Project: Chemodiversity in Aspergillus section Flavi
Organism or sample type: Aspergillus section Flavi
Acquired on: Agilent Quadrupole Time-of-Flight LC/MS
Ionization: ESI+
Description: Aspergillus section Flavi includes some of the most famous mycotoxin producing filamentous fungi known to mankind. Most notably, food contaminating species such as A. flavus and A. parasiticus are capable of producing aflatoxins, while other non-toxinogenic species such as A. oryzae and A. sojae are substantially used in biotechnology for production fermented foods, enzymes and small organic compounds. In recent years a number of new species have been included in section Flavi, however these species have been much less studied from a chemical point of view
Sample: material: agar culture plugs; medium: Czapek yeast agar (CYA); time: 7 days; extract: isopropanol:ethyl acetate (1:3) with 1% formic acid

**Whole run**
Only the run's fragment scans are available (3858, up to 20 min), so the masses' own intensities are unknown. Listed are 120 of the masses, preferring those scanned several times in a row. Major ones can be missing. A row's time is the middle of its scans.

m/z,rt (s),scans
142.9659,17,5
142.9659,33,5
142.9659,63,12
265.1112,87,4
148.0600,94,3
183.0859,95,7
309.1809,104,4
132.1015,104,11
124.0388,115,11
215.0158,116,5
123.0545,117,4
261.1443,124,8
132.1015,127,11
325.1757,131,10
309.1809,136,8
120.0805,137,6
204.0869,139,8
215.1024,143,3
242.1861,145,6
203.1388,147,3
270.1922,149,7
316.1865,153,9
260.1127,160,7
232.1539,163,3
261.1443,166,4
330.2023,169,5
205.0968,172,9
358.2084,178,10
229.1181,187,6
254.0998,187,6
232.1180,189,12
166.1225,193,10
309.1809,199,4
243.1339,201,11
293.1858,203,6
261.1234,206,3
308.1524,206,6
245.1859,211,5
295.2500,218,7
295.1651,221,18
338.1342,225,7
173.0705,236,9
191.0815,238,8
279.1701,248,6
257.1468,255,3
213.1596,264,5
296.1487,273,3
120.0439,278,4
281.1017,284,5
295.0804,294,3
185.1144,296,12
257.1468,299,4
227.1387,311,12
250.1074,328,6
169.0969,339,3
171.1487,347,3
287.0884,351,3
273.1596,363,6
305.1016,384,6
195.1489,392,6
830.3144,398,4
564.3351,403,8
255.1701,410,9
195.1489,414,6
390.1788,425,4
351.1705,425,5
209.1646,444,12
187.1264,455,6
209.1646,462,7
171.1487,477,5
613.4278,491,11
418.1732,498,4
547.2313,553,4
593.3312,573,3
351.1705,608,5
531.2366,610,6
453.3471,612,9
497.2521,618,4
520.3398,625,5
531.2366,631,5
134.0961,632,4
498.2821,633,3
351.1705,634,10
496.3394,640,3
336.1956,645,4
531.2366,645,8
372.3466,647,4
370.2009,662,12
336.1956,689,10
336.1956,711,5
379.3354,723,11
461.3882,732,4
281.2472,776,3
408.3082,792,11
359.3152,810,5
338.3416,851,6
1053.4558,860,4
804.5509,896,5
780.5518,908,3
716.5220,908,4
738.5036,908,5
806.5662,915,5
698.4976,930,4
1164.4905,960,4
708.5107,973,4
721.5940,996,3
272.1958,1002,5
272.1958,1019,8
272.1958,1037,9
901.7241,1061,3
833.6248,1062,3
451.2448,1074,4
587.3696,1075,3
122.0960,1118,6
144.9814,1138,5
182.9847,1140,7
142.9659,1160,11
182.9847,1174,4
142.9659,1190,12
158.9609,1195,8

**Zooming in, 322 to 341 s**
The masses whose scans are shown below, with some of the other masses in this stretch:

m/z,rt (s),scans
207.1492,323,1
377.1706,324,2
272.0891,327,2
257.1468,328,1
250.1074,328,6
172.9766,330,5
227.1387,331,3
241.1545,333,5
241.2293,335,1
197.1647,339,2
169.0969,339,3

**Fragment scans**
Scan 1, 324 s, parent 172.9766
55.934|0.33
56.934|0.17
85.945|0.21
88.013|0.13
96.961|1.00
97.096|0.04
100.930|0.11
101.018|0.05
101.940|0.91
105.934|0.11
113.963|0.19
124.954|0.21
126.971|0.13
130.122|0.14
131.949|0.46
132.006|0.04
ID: Reads as inorganic or metal-containing ion. Confidence 0.80.

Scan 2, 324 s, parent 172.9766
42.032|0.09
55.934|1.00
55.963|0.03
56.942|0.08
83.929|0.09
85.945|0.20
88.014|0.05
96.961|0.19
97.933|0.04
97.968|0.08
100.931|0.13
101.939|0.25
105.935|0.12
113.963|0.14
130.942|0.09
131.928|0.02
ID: Reads as inorganic or metal-containing ion. Confidence 0.80.

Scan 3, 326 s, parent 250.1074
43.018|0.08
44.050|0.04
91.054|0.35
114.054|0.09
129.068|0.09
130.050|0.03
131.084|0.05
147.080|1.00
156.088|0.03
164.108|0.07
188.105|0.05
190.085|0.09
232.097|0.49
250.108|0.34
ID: C13H16NO4+; most likely C13H15NO4 as [M+H]+. No structure assigned. Confidence 0.98.
Peak formulas, by exact mass: 43.018 = C2H3O+; 44.050 = C2H6N+; 91.054 = C7H7+; 114.054 = C5H8NO2+; 147.080 = C10H11O+; 188.105 = C12H14NO+ (CH2O3 lost); 190.085 = C11H12NO2+ (C2H4O2 lost); 232.097 = C13H14NO3+ (H2O lost); 250.108 = C13H16NO4+ precursor

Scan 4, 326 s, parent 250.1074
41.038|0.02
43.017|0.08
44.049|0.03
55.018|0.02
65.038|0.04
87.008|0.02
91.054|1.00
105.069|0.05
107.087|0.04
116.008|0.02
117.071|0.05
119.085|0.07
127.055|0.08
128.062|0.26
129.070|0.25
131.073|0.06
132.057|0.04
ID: Ion formula C13H16NO4+; adduct and structure open. Confidence 0.94.
Peak formulas, by exact mass: 43.017 = C2H3O+; 65.038 = C5H5+; 91.054 = C7H7+; 105.069 = C8H9+; 119.085 = C9H11+; 127.055 = C10H7+; 128.062 = C10H8+•; 129.070 = C10H9+

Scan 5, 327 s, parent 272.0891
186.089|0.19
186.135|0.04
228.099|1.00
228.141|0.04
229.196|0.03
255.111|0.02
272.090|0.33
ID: Comes out with scan 3, and together they fit one molecule, C13H15NO4, as [M+H]+ there and [M+Na]+ here. The ion is then C13H15NNaO4+.
Peak formulas, by exact mass: 186.089 = C10H13NNaO+ (C3H2O3 lost); 228.099 = C12H15NNaO2+ (CO2 lost); 272.090 = C13H15NNaO4+ precursor

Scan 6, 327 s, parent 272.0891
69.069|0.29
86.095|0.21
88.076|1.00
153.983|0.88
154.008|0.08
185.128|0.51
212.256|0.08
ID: Comes out with scan 3, and together they fit one molecule, C13H15NO4, as [M+H]+ there and [M+Na]+ here. So this ion is probably C13H15NNaO4+.

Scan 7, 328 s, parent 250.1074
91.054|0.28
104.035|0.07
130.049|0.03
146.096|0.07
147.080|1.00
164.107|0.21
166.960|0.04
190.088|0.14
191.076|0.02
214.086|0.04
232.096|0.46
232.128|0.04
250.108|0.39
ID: C13H16NO4+; most likely C13H15NO4 as [M+H]+. No structure assigned. Confidence 0.99.
Peak formulas, by exact mass: 91.054 = C7H7+; 104.035 = C3H6NO3+; 146.096 = C10H12N+; 147.080 = C10H11O+; 164.107 = C10H14NO+ (C3H2O3 lost); 214.086 = C13H12NO2+ (2 H2O lost); 232.096 = C13H14NO3+ (H2O lost); 250.108 = C13H16NO4+ precursor

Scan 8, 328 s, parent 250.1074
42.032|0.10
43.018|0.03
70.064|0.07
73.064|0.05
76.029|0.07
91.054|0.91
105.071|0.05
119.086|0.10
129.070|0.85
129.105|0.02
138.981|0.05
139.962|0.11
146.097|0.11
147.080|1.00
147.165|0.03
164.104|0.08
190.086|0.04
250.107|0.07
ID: C13H16NO4+; most likely C13H15NO4 as [M+H]+. No structure assigned. Confidence 0.71.
Peak formulas, by exact mass: 70.064 = C4H8N+; 73.064 = C4H9O+; 91.054 = C7H7+; 119.086 = C9H11+; 129.070 = C10H9+; 146.097 = C10H12N+; 147.080 = C10H11O+; 190.086 = C11H12NO2+ (C2H4O2 lost); 250.107 = C13H16NO4+ precursor

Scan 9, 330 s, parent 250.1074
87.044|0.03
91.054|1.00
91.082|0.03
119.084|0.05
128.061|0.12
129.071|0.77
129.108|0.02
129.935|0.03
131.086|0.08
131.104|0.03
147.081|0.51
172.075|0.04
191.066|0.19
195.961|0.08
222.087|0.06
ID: Ion formula probably C13H16NO4+. Confidence 0.73.
Peak formulas, by exact mass: 91.054 = C7H7+; 128.061 = C10H8+•; 129.071 = C10H9+; 131.086 = C10H11+; 147.081 = C10H11O+

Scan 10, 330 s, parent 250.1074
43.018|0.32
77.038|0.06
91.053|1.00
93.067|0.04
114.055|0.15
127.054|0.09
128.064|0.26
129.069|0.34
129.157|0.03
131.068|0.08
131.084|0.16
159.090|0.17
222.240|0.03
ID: C13H16NO4+; most likely C13H15NO4 as [M+H]+. No structure assigned. Confidence 0.81.
Peak formulas, by exact mass: 43.018 = C2H3O+; 77.038 = C6H5+; 91.053 = C7H7+; 114.055 = C5H8NO2+; 127.054 = C10H7+; 129.069 = C10H9+; 131.084 = C10H11+

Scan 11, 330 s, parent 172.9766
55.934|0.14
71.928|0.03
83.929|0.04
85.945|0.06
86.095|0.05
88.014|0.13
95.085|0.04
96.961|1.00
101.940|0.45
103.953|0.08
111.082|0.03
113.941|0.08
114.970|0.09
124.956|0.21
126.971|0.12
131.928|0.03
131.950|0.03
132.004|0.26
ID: Reads as inorganic or metal-containing ion. Confidence 0.80.

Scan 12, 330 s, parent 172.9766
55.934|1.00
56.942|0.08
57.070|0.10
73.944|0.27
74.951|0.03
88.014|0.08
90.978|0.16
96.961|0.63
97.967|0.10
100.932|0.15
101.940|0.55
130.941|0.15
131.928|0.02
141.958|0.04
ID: Reads as inorganic or metal-containing ion. Confidence 0.80.

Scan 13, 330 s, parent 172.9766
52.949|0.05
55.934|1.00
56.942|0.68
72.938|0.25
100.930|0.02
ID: Reads as inorganic or metal-containing ion. Confidence 0.80.

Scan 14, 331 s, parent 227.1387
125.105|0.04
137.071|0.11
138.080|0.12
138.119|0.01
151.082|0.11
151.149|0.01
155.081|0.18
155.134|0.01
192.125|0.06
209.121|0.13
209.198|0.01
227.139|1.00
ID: C11H19N2O3+; most likely C11H18N2O3 as [M+H]+. No structure assigned.

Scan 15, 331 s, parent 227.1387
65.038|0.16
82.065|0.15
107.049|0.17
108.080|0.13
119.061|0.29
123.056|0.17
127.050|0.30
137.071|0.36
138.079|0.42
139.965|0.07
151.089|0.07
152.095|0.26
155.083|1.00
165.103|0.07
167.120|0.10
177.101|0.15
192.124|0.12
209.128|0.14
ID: C11H19N2O3+; most likely C11H18N2O3 as [M+H]+. No structure assigned. Confidence 0.82.
Peak formulas, by exact mass: 65.038 = C5H5+; 82.065 = C5H8N+; 107.049 = C7H7O+; 108.080 = C7H10N+; 123.056 = C6H7N2O+; 127.050 = C5H7N2O2+; 137.071 = C7H9N2O+ (C4H10O2 lost); 152.095 = C8H12N2O+•; 165.103 = C9H13N2O+ (C2H6O2 lost); 177.101 = C10H13N2O+; 192.124 = C11H16N2O+•; 209.128 = C11H17N2O2+ (H2O lost)

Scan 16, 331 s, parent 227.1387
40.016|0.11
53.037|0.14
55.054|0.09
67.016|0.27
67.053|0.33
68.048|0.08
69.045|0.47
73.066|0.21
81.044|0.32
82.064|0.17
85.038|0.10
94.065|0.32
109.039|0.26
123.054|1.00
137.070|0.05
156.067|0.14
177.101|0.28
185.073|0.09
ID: C11H19N2O3+; most likely C11H18N2O3 as [M+H]+. No structure assigned. Confidence 0.83.
Peak formulas, by exact mass: 55.054 = C4H7+; 67.053 = C5H7+; 68.048 = C4H6N+; 69.045 = C3H5N2+; 81.044 = C4H5N2+; 82.064 = C5H8N+; 94.065 = C6H8N+; 109.039 = C5H5N2O+; 123.054 = C6H7N2O+; 137.070 = C7H9N2O+ (C4H10O2 lost); 177.101 = C10H13N2O+

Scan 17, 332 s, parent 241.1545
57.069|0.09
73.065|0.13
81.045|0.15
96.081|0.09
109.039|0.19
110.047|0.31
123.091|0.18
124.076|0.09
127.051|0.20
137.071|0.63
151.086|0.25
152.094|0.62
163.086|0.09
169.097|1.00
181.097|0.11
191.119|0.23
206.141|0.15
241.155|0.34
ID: C12H21N2O3+; most likely C12H20N2O3 as [M+H]+. No structure assigned. Confidence 0.97.
Peak formulas, by exact mass: 57.069 = C4H9+; 73.065 = C4H9O+; 81.045 = C4H5N2+; 96.081 = C6H10N+; 109.039 = C5H5N2O+; 110.047 = C5H6N2O+•; 123.091 = C7H11N2+; 124.076 = C7H10NO+; 127.051 = C5H7N2O2+; 137.071 = C7H9N2O+; 151.086 = C8H11N2O+ (C4H10O2 lost); 152.094 = C8H12N2O+•; 163.086 = C9H11N2O+; 169.097 = C8H13N2O2+ (C4H8O lost); 181.097 = C9H13N2O2+ (C3H8O lost); 206.141 = C12H18N2O+•; 241.155 = C12H21N2O3+ precursor
Ranked candidates for C12H20N2O3 [M+H]+: Neohydroxyaspergillic Acid, CC(C)Cc1ncc(C(O)C(C)C)n(O)c1=O, p=19%; CCC(C)(O)c1cnc(CC(C)C)c(=O)n1O, p=16%; none of these, p=65%

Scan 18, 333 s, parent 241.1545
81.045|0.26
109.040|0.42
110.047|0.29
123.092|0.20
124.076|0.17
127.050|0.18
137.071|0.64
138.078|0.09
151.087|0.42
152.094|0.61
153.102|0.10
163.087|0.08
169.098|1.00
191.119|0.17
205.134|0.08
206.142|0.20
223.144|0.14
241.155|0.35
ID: C12H21N2O3+; most likely C12H20N2O3 as [M+H]+. No structure assigned. Confidence 0.98.
Peak formulas, by exact mass: 81.045 = C4H5N2+; 109.040 = C5H5N2O+; 110.047 = C5H6N2O+•; 123.092 = C7H11N2+; 124.076 = C7H10NO+; 127.050 = C5H7N2O2+; 137.071 = C7H9N2O+; 151.087 = C8H11N2O+ (C4H10O2 lost); 152.094 = C8H12N2O+•; 153.102 = C8H13N2O+ (C4H8O2 lost); 163.087 = C9H11N2O+; 169.098 = C8H13N2O2+ (C4H8O lost); 191.119 = C11H15N2O+; 205.134 = C12H17N2O+ (2 H2O lost); 206.142 = C12H18N2O+•; 223.144 = C12H19N2O2+ (H2O lost); 241.155 = C12H21N2O3+ precursor
Ranked candidates for C12H20N2O3 [M+H]+: Neohydroxyaspergillic Acid, CC(C)Cc1ncc(C(O)C(C)C)n(O)c1=O, p=19%; CCC(C)(O)c1cnc(CC(C)C)c(=O)n1O, p=16%; none of these, p=65%

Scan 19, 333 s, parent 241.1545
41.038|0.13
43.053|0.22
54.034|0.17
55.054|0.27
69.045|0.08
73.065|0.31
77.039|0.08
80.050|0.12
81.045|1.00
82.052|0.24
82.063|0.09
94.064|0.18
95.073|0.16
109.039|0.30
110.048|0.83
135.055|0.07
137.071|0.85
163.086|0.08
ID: C12H21N2O3+; most likely C12H20N2O3 as [M+H]+. No structure assigned. Confidence 0.94.
Peak formulas, by exact mass: 41.038 = C3H5+; 43.053 = C3H7+; 54.034 = C3H4N+; 55.054 = C4H7+; 69.045 = C3H5N2+; 73.065 = C4H9O+; 77.039 = C6H5+; 80.050 = C5H6N+; 81.045 = C4H5N2+; 94.064 = C6H8N+; 109.039 = C5H5N2O+; 110.048 = C5H6N2O+•; 137.071 = C7H9N2O+; 163.086 = C9H11N2O+
Ranked candidates for C12H20N2O3 [M+H]+: CCC(C)(O)c1cnc(CC(C)C)c(=O)n1O, p=23%; Neohydroxyaspergillic Acid, CC(C)Cc1ncc(C(O)C(C)C)n(O)c1=O, p=19%; none of these, p=58%

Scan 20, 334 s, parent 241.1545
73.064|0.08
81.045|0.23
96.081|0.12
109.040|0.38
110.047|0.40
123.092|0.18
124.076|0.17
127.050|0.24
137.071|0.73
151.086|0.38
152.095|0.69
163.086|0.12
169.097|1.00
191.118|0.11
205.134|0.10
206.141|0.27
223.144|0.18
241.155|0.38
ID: C12H21N2O3+; most likely C12H20N2O3 as [M+H]+. No structure assigned. Confidence 0.98.
Peak formulas, by exact mass: 73.064 = C4H9O+; 81.045 = C4H5N2+; 96.081 = C6H10N+; 109.040 = C5H5N2O+; 110.047 = C5H6N2O+•; 123.092 = C7H11N2+; 124.076 = C7H10NO+; 127.050 = C5H7N2O2+; 137.071 = C7H9N2O+; 151.086 = C8H11N2O+ (C4H10O2 lost); 152.095 = C8H12N2O+•; 163.086 = C9H11N2O+; 169.097 = C8H13N2O2+ (C4H8O lost); 191.118 = C11H15N2O+; 205.134 = C12H17N2O+ (2 H2O lost); 206.141 = C12H18N2O+•; 223.144 = C12H19N2O2+ (H2O lost); 241.155 = C12H21N2O3+ precursor
Ranked candidates for C12H20N2O3 [M+H]+: Neohydroxyaspergillic Acid, CC(C)Cc1ncc(C(O)C(C)C)n(O)c1=O, p=19%; CCC(C)(O)c1cnc(CC(C)C)c(=O)n1O, p=16%; none of these, p=65%

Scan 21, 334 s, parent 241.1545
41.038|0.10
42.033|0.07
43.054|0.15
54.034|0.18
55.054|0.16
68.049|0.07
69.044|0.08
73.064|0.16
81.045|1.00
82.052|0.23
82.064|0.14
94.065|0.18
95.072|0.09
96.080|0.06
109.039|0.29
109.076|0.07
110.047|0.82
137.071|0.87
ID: C12H21N2O3+; most likely C12H20N2O3 as [M+H]+. No structure assigned. Confidence 0.94. Likely class: Diazines.
Peak formulas, by exact mass: 41.038 = C3H5+; 42.033 = C2H4N+; 43.054 = C3H7+; 54.034 = C3H4N+; 55.054 = C4H7+; 68.049 = C4H6N+; 69.044 = C3H5N2+; 73.064 = C4H9O+; 81.045 = C4H5N2+; 82.064 = C5H8N+; 94.065 = C6H8N+; 96.080 = C6H10N+; 109.039 = C5H5N2O+; 109.076 = C6H9N2+; 110.047 = C5H6N2O+•; 137.071 = C7H9N2O+
Ranked candidates for C12H20N2O3 [M+H]+: CCC(C)(O)c1cnc(CC(C)C)c(=O)n1O, p=23%; Neohydroxyaspergillic Acid, CC(C)Cc1ncc(C(O)C(C)C)n(O)c1=O, p=19%; none of these, p=58%

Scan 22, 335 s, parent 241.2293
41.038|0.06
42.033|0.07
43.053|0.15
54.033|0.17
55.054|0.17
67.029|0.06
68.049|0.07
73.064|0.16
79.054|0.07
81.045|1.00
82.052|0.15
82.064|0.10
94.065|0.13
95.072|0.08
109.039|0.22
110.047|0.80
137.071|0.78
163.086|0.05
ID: Fragments with one fitting formula: 41.038 C3H5+.

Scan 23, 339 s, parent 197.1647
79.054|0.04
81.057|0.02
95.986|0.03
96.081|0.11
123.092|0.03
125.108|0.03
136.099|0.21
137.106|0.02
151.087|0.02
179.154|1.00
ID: Ion formula C11H21N2O+; adduct and structure open. Confidence 1.00.
Peak formulas, by exact mass: 96.081 = C6H10N+; 136.099 = C8H12N2+•; 179.154 = C11H19N2+ (H2O lost)

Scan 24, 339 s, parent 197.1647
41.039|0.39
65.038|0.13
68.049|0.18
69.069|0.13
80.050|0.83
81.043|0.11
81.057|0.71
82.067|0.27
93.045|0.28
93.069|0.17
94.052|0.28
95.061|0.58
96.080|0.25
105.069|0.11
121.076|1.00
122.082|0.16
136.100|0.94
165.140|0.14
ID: C11H21N2O+; most likely C11H20N2O as [M+H]+. No structure assigned. Confidence 0.96.
Peak formulas, by exact mass: 41.039 = C3H5+; 65.038 = C5H5+; 68.049 = C4H6N+; 69.069 = C5H9+; 80.050 = C5H6N+; 81.043 = C4H5N2+; 93.045 = C5H5N2+; 94.052 = C5H6N2+•; 95.061 = C5H7N2+; 96.080 = C6H10N+; 105.069 = C8H9+

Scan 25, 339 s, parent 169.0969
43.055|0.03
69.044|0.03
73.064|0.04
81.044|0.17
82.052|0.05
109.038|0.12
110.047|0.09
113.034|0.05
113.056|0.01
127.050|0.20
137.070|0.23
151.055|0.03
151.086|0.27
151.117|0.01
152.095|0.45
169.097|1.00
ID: Ion formula C8H13N2O2+; adduct and structure open. Confidence 0.99.
Peak formulas, by exact mass: 43.055 = C3H7+; 69.044 = C3H5N2+; 73.064 = C4H9O+ (C4H4N2O lost); 81.044 = C4H5N2+ (C4H8O2 lost); 110.047 = C5H6N2O+•; 113.034 = C4H5N2O2+ (C4H8 lost); 127.050 = C5H7N2O2+ (C3H6 lost); 137.070 = C7H9N2O+ (CH4O lost); 151.086 = C8H11N2O+ (H2O lost); 152.095 = C8H12N2O+•; 169.097 = C8H13N2O2+ precursor

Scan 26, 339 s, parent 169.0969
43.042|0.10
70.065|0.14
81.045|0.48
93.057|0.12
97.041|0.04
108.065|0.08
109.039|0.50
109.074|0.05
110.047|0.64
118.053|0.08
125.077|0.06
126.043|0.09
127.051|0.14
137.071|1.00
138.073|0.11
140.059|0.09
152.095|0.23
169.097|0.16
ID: C8H13N2O2+; most likely C8H12N2O2 as [M+H]+. No structure assigned. Confidence 0.99.
Peak formulas, by exact mass: 70.065 = C4H8N+ (C4H5NO2 lost); 81.045 = C4H5N2+ (C4H8O2 lost); 93.057 = C6H7N+•; 109.039 = C5H5N2O+ (C3H8O lost); 110.047 = C5H6N2O+•; 127.051 = C5H7N2O2+ (C3H6 lost); 137.071 = C7H9N2O+ (CH4O lost); 152.095 = C8H12N2O+•; 169.097 = C8H13N2O2+ precursor

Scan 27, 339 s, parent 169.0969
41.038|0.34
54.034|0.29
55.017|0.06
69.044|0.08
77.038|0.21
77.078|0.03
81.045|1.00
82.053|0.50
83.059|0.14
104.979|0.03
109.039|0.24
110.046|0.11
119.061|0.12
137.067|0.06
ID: C8H13N2O2+; most likely C8H12N2O2 as [M+H]+. No structure assigned. Confidence 0.98.
Peak formulas, by exact mass: 41.038 = C3H5+; 54.034 = C3H4N+; 55.017 = C3H3O+; 69.044 = C3H5N2+; 77.038 = C6H5+ (C2H8N2O2 lost); 81.045 = C4H5N2+ (C4H8O2 lost); 109.039 = C5H5N2O+ (C3H8O lost); 110.046 = C5H6N2O+•
Ranked candidates for C8H12N2O2 [M+H]+: 5-(2-methylpropyl)-1H-imidazole-4-carboxylic acid, CC(C)Cc1[nH]cnc1C(=O)O, p=11%; 1-pyrazin-2-ylbutane-1,2-diol, CCC(O)C(O)c1cnccn1, p=5%; O=C(CCCO)Cc1cnc[nH]1 (in silico), p=4%; none of these, p=80%

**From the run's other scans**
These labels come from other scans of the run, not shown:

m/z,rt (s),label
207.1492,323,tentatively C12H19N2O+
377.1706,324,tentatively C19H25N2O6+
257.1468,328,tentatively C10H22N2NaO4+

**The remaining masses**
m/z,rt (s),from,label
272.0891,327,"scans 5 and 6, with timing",probably [M+Na]+ of the molecule that gives 250.1074 (C13H15NO4)
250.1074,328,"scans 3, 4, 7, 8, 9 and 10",probably C13H15NO4 [M+H]+
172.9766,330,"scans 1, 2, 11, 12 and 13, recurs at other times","probably an inorganic or metal-containing ion (perhaps background, or a peak's tail)"
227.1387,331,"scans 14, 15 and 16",probably C11H18N2O3 [M+H]+
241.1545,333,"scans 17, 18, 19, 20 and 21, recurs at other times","probably C12H20N2O3 [M+H]+ (perhaps background, or a peak's tail)"
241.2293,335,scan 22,unknown
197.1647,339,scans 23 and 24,probably C11H20N2O [M+H]+
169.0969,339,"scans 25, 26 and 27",probably C8H12N2O2 [M+H]+

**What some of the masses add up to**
- At 328 s, 2 masses probably come from one molecule, C13H15NO4: 250.1074 [M+H]+ and 272.0891 [M+Na]+.